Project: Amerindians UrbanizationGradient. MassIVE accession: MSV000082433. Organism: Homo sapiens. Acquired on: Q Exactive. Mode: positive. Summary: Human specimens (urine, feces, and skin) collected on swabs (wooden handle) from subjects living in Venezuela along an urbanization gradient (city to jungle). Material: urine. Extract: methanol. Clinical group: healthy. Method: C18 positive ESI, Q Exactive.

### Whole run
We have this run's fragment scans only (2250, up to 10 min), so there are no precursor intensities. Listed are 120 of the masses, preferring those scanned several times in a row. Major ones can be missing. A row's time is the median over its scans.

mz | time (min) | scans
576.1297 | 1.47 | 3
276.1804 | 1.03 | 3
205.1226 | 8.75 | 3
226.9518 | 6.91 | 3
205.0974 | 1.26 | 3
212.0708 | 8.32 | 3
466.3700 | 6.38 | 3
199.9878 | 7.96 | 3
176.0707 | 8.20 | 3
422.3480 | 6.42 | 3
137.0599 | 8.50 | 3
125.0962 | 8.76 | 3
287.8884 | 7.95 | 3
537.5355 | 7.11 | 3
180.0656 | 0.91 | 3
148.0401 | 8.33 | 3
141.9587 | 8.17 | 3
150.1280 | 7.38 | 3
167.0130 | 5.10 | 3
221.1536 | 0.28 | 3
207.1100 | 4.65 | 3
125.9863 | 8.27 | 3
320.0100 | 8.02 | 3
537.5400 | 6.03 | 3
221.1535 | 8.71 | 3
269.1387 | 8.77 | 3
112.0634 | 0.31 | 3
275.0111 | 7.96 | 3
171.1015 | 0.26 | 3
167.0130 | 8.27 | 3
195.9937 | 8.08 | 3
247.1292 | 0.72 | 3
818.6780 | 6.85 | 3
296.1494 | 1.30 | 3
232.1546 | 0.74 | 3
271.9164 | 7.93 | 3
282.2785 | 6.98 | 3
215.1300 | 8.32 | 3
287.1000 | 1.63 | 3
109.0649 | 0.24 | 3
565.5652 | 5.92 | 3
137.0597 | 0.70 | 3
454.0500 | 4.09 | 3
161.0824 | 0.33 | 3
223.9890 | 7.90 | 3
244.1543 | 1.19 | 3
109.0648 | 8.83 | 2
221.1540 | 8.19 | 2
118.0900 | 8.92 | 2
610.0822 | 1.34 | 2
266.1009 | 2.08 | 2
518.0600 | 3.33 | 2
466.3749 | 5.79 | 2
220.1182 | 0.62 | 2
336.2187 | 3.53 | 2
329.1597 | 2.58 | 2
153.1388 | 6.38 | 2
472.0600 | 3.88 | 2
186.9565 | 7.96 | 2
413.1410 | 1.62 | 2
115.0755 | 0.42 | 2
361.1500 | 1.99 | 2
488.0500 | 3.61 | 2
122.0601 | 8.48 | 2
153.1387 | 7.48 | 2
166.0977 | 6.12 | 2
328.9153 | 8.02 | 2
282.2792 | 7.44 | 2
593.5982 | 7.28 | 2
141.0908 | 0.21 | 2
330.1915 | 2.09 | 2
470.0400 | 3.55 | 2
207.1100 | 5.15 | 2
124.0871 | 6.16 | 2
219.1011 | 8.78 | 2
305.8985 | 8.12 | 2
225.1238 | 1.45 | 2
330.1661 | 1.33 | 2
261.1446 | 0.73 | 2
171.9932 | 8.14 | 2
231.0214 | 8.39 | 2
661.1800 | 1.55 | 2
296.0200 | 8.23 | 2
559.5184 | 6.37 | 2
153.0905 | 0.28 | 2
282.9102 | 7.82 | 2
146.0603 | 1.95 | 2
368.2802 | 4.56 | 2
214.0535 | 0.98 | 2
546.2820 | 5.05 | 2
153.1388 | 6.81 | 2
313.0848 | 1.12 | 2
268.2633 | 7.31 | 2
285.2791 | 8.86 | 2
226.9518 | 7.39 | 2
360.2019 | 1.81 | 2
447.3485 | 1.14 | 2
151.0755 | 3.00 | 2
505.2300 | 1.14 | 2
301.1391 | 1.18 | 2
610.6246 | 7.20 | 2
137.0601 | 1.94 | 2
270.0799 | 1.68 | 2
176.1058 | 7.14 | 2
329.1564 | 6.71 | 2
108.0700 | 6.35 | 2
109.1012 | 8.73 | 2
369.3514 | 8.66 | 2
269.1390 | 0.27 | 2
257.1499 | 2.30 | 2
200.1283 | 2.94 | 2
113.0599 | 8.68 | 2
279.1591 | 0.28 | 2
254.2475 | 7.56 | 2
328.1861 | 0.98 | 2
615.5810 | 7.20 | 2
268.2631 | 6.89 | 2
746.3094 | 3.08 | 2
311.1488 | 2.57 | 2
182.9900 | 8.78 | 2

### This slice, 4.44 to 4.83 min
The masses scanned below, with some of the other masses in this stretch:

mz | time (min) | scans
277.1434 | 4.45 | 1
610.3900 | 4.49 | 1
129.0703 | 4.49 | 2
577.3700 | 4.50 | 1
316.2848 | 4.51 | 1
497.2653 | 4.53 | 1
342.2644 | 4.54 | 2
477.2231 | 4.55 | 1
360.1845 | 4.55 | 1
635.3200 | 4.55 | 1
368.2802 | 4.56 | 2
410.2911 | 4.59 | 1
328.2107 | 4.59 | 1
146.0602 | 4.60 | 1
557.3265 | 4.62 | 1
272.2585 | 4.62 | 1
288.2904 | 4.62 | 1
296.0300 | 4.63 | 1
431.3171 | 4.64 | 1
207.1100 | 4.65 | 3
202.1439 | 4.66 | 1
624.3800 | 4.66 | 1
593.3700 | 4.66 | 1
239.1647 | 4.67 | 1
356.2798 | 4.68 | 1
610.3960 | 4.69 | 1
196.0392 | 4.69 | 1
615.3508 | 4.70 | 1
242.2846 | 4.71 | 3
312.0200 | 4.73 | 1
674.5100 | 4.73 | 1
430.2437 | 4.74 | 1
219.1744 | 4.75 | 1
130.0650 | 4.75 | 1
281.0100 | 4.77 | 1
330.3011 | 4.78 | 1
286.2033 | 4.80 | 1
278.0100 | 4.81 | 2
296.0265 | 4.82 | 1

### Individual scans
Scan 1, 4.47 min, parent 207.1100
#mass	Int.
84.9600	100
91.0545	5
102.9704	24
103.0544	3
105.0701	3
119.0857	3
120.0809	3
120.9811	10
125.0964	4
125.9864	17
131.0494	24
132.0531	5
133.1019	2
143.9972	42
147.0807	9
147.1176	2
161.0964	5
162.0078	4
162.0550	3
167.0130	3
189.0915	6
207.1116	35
Ion formula probably C9H16N2NaO2+. Another ion of the same compound would help confirm this. Much of the strong signal is not assigned to this ion.

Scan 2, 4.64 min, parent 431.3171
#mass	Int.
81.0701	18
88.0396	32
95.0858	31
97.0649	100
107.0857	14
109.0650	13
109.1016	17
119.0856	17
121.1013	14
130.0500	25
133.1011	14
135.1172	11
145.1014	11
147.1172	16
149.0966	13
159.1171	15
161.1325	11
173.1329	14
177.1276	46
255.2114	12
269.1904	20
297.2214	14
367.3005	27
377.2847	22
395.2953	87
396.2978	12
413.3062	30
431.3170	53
CC(CCCC(C)C1CCC2C3C(O)CC4=CC(=O)CCC4(C)C3CCC12C)C(=O)O; C27H42O4, [M+H]+. No standard was run. Likely class: Steroids and steroid derivatives.
Fragment ions: 81.0701 C6H9+; 95.0858 C7H11+; 97.0649 C6H9O+; 107.0857 C8H11+; 109.0650 C7H9O+; 109.1016 C8H13+; 119.0856 C9H11+; 121.1013 C9H13+; 133.1011 C10H13+; 135.1172 C10H15+; 145.1014 C11H13+; 147.1172 C11H15+; 149.0966 C10H13O+; 159.1171 C12H15+; 161.1325 C12H17+; 173.1329 C13H17+; 177.1276 C12H17O+; 255.2114 C19H27+ loss of C8H16O4; 269.1904 C19H25O+ loss of C8H18O3; 297.2214 C21H29O+ loss of C6H14O3; 367.3005 C26H39O+ loss of CH2O2 + H2O; 377.2847 C27H37O+ loss of 3 H2O; 395.2953 C27H39O2+ loss of 2 H2O; 413.3062 C27H41O3+ loss of H2O; 431.3170 C27H43O4+ precursor
Chance of each structure for C27H42O4 [M+H]+: CC(CCCC(C)C1CCC2C3C(O)CC4=CC(=O)CCC4(C)C3CCC12C)C(=O)O (0.94); something else (0.06)

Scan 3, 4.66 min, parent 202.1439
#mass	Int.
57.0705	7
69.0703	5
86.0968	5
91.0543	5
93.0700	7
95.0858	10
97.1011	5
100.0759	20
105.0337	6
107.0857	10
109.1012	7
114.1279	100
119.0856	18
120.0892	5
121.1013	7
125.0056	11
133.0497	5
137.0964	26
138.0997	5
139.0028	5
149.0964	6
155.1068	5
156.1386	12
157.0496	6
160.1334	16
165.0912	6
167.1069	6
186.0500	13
Ion C10H20NO3+, likely [M+H]+ of C10H19NO3; structure open. Likely class: Carboxylic acids and derivatives.
Fragment ions: 57.0705 C4H9+ loss of C6H11NO3; 69.0703 C5H9+ loss of C5H11NO3; 86.0968 C5H12N+ loss of C5H8O3; 91.0543 C7H7+; 93.0700 C7H9+; 95.0858 C7H11+ loss of C3H9NO3; 97.1011 C7H13+ loss of C3H7NO3; 100.0759 C5H10NO+ loss of C5H10O2; 105.0337 C7H5O+; 107.0857 C8H11+; 109.1012 C8H13+ loss of C2H7NO3; 114.1279 C7H16N+ loss of C3H4O3; 119.0856 C9H11+; 121.1013 C9H13+; 137.0964 C9H13O+; 149.0964 C10H13O+ loss of 2 H2O + NH3; 155.1068 C9H15O2+ loss of CH5NO; 156.1386 C9H18NO+ loss of CH2O2; 160.1334 C8H18NO2+ loss of C2H2O; 167.1069 C10H15O2+ loss of H2O + NH3
Chance of each structure for C10H19NO3 [M+H]+: N-Acetylaminooctanoic acid, CCCCCCC(NC(C)=O)C(=O)O (0.44); something else (0.56)

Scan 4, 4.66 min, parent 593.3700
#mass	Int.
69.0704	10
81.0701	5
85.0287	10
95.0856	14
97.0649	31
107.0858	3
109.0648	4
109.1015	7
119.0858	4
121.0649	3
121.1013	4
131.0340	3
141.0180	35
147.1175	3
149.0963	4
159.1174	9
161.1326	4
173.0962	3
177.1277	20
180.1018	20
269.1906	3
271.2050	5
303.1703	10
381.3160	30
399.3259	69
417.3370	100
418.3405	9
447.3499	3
Ion C33H53O9+, likely [M+H]+ of C33H52O9; structure open. Likely class: Steroids and steroid derivatives.
Fragment ions: 69.0704 C5H9+; 81.0701 C6H9+; 85.0287 C4H5O2+; 95.0856 C7H11+; 97.0649 C6H9O+; 109.1015 C8H13+; 121.1013 C9H13+; 141.0180 C6H5O4+; 149.0963 C10H13O+; 159.1174 C12H15+; 177.1277 C12H17O+; 271.2050 C19H27O+; 381.3160 C27H41O+; 399.3259 C27H43O2+ loss of C6H10O7; 417.3370 C27H45O3+ loss of C6H8O6

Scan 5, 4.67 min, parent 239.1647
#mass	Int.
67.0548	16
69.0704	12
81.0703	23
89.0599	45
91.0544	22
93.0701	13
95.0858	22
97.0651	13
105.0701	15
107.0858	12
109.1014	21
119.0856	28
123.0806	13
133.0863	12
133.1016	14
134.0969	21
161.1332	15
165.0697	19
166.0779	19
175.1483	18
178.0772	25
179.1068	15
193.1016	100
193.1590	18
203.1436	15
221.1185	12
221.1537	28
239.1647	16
Composition C14H23O3+; not identified further.
Fragment ions: 67.0548 C5H7+ loss of C9H16O3; 69.0704 C5H9+ loss of C9H14O3; 81.0703 C6H9+ loss of C8H14O3; 91.0544 C7H7+ loss of C7H16O3; 93.0701 C7H9+ loss of C7H14O3; 95.0858 C7H11+ loss of C7H12O3; 97.0651 C6H9O+ loss of C8H14O2; 105.0701 C8H9+ loss of C6H14O3; 107.0858 C8H11+ loss of C6H12O3; 109.1014 C8H13+ loss of C6H10O3; 119.0856 C9H11+ loss of C5H12O3; 123.0806 C8H11O+ loss of C6H12O2; 133.1016 C10H13+ loss of C4H10O3; 161.1332 C12H17+ loss of C2H6O3; 175.1483 C13H19+ loss of CH2O2 + H2O; 179.1068 C11H15O2+ loss of C3H8O; 193.1590 C13H21O+ loss of CH2O2; 203.1436 C14H19O+ loss of 2 H2O; 221.1537 C14H21O2+ loss of H2O; 239.1647 C14H23O3+ precursor

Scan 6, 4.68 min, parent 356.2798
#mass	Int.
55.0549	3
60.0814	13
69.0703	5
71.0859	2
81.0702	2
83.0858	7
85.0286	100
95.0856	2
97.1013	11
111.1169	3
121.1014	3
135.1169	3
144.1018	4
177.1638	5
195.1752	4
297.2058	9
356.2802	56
CAR 13:1, C20H37NO4, [M+H]+; acylcarnitine by its class-specific fragments.
Fragment ions: 60.0814 C3H10N+; 69.0703 C5H9+; 83.0858 C6H11+; 85.0286 C4H5O2+; 97.1013 C7H13+; 177.1638 C13H21+ loss of C7H17NO4; 297.2058 C17H29O4+ loss of C3H9N; 356.2802 C20H38NO4+ precursor

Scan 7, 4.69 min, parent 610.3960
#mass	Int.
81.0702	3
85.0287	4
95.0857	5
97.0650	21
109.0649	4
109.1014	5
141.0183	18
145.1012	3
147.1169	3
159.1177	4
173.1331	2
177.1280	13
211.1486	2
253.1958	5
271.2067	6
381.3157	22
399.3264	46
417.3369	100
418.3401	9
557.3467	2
Comes out with scan 4, and the two masses fit one molecule, C33H52O9, as [M+H]+ there and [M+NH4]+ here. So this ion is probably C33H56NO9+.
Fragment ions: 85.0287 C4H5O2+; 95.0857 C7H11+; 97.0650 C6H9O+; 109.1014 C8H13+; 141.0183 C6H5O4+; 159.1177 C12H15+; 177.1280 C12H17O+; 253.1958 C19H25+; 271.2067 C19H27O+; 381.3157 C27H41O+; 399.3264 C27H43O2+; 417.3369 C27H45O3+ loss of C6H11NO6

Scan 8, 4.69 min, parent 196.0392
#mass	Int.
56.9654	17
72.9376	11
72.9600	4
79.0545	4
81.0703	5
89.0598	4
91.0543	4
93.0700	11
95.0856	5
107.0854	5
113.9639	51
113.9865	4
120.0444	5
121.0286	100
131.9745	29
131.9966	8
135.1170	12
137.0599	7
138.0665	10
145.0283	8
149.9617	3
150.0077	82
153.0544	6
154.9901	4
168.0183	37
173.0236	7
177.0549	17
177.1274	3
Likely calcium adduct ion: CaC6H10N3O2+.

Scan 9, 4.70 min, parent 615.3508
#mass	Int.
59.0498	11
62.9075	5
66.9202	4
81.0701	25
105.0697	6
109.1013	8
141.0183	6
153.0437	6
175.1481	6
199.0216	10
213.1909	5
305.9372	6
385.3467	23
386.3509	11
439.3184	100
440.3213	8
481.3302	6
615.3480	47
Elutes with scan 4, and the two masses fit one molecule, C33H52O9, as [M+H]+ there and [M+Na]+ here. Tentatively C=C1CCC(O)CC1=CC=C1CCCC2(C)C1CCC2C(C)CCC(OC1OC(C(=O)O)C(O)C(O)C1O)C(C)(C)O or a related isomer (C33H52O9, [M+Na]+).
Fragment ions: 59.0498 C3H7O+; 81.0701 C6H9+; 105.0697 C8H9+; 109.1013 C8H13+; 141.0183 C6H5O4+; 175.1481 C13H19+; 199.0216 C6H8NaO6+; 439.3184 C27H44NaO3+ loss of C6H8O6; 615.3480 C33H52NaO9+ precursor
Chance of each structure for C33H52O9 [M+Na]+: C=C1CCC(O)CC1=CC=C1CCCC2(C)C1CCC2C(C)CCC(OC1OC(C(=O)O)C(O)C(O)C1O)C(C)(C)O (0.34); something else (0.66)

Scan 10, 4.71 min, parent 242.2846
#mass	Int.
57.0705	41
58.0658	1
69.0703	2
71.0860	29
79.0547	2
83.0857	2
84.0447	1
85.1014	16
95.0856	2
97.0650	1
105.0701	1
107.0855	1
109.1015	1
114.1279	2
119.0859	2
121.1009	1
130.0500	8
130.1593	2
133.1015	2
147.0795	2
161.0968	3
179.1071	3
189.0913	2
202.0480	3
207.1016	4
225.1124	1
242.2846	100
Composition C16H36N+; not identified further. Likely class: Organonitrogen compounds.
Fragment ions: 57.0705 C4H9+ loss of C12H27N; 69.0703 C5H9+; 71.0860 C5H11+ loss of C11H25N; 83.0857 C6H11+; 85.1014 C6H13+ loss of C10H23N; 114.1279 C7H16N+ loss of C9H20; 130.1593 C8H20N+ loss of C8H16; 242.2846 C16H36N+ precursor

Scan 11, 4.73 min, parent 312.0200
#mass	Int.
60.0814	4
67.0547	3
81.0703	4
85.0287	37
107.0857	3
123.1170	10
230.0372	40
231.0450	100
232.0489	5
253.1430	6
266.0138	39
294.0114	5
Ion C14H12Cl2NO3+, likely [M+H]+ of C14H11Cl2NO3; structure open. Likely class: Benzene and substituted derivatives.
Fragment ions: 85.0287 C4H5O2+; 230.0372 C13H9ClNO+ loss of CH3ClO2; 231.0450 C13H10ClNO+•; 266.0138 C13H10Cl2NO+ loss of CH2O2

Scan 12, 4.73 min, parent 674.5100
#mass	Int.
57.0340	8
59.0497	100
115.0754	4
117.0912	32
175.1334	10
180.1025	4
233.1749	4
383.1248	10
PPG (11), CC(O)COC(C)COC(C)COC(C)COC(C)COC(C)COC(C)COC(C)COC(C)COC(C)COC(C)CO; C33H68O12, [M+NH4]+. No standard was run. Likely class: Organooxygen compounds.
Fragment ions: 57.0340 C3H5O+; 59.0497 C3H7O+; 117.0912 C6H13O2+; 175.1334 C9H19O3+
Chance of each structure for C33H68O12 [M+NH4]+: PPG (11), CC(O)COC(C)COC(C)COC(C)COC(C)COC(C)COC(C)COC(C)COC(C)COC(C)COC(C)CO (0.93); something else (0.07)

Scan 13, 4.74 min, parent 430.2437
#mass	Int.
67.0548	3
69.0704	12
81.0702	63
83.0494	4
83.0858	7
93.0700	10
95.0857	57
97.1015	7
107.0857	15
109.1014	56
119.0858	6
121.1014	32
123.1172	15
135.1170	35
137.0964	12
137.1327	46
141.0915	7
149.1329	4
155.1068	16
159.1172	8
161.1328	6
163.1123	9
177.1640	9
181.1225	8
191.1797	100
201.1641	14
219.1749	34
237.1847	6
Ion C21H36NO8+, likely [M+NH4]+ of C21H32O8; structure open.
Fragment ions: 69.0704 C5H9+; 81.0702 C6H9+; 83.0858 C6H11+; 93.0700 C7H9+; 95.0857 C7H11+; 97.1015 C7H13+; 107.0857 C8H11+; 109.1014 C8H13+; 119.0858 C9H11+; 121.1014 C9H13+; 123.1172 C9H15+; 135.1170 C10H15+; 137.0964 C9H13O+; 137.1327 C10H17+; 141.0915 C8H13O2+; 155.1068 C9H15O2+; 159.1172 C12H15+; 161.1328 C12H17+; 163.1123 C11H15O+; 177.1640 C13H21+; 181.1225 C11H17O2+; 191.1797 C14H23+; 201.1641 C15H21+; 219.1749 C15H23O+; 237.1847 C15H25O2+ loss of C6H11NO6

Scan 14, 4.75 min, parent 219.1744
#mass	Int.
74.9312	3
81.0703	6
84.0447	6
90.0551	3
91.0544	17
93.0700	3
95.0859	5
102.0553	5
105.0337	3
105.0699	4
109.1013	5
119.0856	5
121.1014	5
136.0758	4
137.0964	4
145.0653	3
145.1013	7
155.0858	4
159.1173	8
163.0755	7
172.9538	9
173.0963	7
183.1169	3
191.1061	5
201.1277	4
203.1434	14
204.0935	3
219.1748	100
Composition C15H23O+; not identified further.
Fragment ions: 81.0703 C6H9+ loss of C9H14O; 91.0544 C7H7+ loss of C8H16O; 93.0700 C7H9+ loss of C8H14O; 95.0859 C7H11+ loss of C8H12O; 105.0337 C7H5O+ loss of C8H18; 105.0699 C8H9+ loss of C7H14O; 109.1013 C8H13+ loss of C7H10O; 119.0856 C9H11+ loss of C6H12O; 121.1014 C9H13+ loss of C6H10O; 137.0964 C9H13O+ loss of C6H10; 145.1013 C11H13+ loss of C4H10O; 159.1173 C12H15+ loss of C3H8O; 203.1434 C14H19O+ loss of CH4; 219.1748 C15H23O+ precursor

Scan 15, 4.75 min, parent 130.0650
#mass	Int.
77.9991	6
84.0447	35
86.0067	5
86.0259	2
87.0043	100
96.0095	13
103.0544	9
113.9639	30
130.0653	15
Ion formula probably C9H8N+. Possibly formed in the source. Much of the strong signal is not assigned to this ion.

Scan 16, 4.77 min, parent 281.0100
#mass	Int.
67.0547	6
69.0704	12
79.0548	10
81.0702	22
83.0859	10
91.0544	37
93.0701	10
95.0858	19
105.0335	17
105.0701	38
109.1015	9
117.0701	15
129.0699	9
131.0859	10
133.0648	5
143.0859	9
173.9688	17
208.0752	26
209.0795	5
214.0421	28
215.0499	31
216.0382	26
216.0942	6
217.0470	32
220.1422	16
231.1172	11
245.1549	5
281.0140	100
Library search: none. Formula: undetermined. Low-mass fragments fit 129.0699 C10H9+, 91.0544 C7H7+, 79.0548 C6H7+, 69.0704 C5H9+, 67.0547 C5H7+. Commonly read as 91.0544 (benzyl or tropylium), though other structures fit.

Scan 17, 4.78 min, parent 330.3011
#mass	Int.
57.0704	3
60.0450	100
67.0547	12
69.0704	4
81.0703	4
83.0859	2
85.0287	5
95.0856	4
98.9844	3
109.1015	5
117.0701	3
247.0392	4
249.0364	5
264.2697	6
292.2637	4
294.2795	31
Ion C19H40NO3+, likely [M+H]+ of C19H39NO3; structure open.
Fragment ions: 60.0450 C2H6NO+; 67.0547 C5H7+; 81.0703 C6H9+; 85.0287 C4H5O2+; 109.1015 C8H13+; 264.2697 C18H34N+; 294.2795 C19H36NO+ loss of 2 H2O
Chance of each structure for C19H39NO3 [M+H]+: Penaresidin A, CCC(C)C(O)CCCCCCCCCCC1NC(CO)C1O (0.06); CCC(C)CC(O)CCCCCCCCCC1NC(CO)C1O (0.04); something else (0.90)

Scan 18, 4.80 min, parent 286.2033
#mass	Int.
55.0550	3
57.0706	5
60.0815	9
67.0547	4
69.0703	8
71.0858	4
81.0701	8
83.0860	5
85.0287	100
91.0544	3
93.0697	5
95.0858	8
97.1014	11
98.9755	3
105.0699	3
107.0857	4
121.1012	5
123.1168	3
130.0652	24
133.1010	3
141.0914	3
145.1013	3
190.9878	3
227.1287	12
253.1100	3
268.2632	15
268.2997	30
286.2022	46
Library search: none. Formula: undetermined. Low-mass fragments fit 97.1014 C7H13+, 95.0858 C7H11+, 85.0287 C4H5O2+, 81.0701 C6H9+, 69.0703 C5H9+, 60.0815 C3H10N+. Commonly read as 85.0287 (the acylcarnitine marker), though other structures fit.

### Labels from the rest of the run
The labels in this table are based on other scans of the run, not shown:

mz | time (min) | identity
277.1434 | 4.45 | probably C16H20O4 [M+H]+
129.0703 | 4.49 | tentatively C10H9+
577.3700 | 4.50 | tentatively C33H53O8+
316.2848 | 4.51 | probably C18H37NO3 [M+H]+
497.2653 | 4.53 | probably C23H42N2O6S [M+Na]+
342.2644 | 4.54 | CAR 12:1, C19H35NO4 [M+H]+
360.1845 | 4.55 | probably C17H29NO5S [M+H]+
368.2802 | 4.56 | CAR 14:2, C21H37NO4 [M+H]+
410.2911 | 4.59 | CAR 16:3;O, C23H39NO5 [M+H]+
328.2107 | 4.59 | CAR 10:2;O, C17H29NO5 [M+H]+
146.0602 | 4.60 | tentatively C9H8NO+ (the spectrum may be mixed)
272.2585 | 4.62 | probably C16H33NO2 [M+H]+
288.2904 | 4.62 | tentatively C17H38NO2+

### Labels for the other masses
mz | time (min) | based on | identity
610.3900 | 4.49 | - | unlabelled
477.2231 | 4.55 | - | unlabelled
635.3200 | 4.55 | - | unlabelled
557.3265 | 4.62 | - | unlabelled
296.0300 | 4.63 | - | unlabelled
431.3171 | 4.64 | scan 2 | CC(CCCC(C)C1CCC2C3C(O)CC4=CC(=O)CCC4(C)C3CCC12C)C(=O)O, C27H42O4 [M+H]+
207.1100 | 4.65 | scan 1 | tentatively C9H16N2NaO2+ (the spectrum may be mixed)
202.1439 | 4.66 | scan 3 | probably C10H19NO3 [M+H]+
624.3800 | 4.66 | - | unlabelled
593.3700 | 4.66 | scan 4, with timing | probably [M+H]+ of the molecule that gives 615.3508 (C33H52O9)
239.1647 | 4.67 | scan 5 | C14H23O3+
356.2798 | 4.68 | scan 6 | CAR 13:1, C20H37NO4 [M+H]+
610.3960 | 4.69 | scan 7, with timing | probably [M+NH4]+ of the molecule that gives 615.3508 (C33H52O9)
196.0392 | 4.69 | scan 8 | probably a calcium adduct ion
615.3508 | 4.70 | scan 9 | tentatively C=C1CCC(O)CC1=CC=C1CCCC2(C)C1CCC2C(C)CCC(OC1OC(C(=O)O)C(O)C(O)C1O)C(C)(C)O or an isomer, C33H52O9 [M+Na]+
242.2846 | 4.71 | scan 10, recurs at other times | C16H36N+ (perhaps background, or a peak's tail)
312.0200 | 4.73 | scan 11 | probably C14H11Cl2NO3 [M+H]+
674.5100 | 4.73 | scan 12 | PPG (11), C33H68O12 [M+NH4]+, usually a lab contaminant
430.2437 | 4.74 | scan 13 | probably C21H32O8 [M+NH4]+
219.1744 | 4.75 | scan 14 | C15H23O+
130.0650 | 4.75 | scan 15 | tentatively C9H8N+ (the spectrum may be mixed)
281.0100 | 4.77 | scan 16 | unlabelled
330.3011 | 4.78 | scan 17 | probably C19H39NO3 [M+H]+
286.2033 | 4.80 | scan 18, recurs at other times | unlabelled (perhaps background, or a peak's tail)
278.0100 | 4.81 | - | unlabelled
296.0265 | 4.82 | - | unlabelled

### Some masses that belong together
- At 4.70 min, 3 masses probably come from one molecule, tentatively C=C1CCC(O)CC1=CC=C1CCCC2(C)C1CCC2C(C)CCC(OC1OC(C(=O)O)C(O)C(O)C1O)C(C)(C)O or an isomer (C33H52O9): 615.3508 [M+Na]+, 593.3700 [M+H]+ and 610.3960 [M+NH4]+.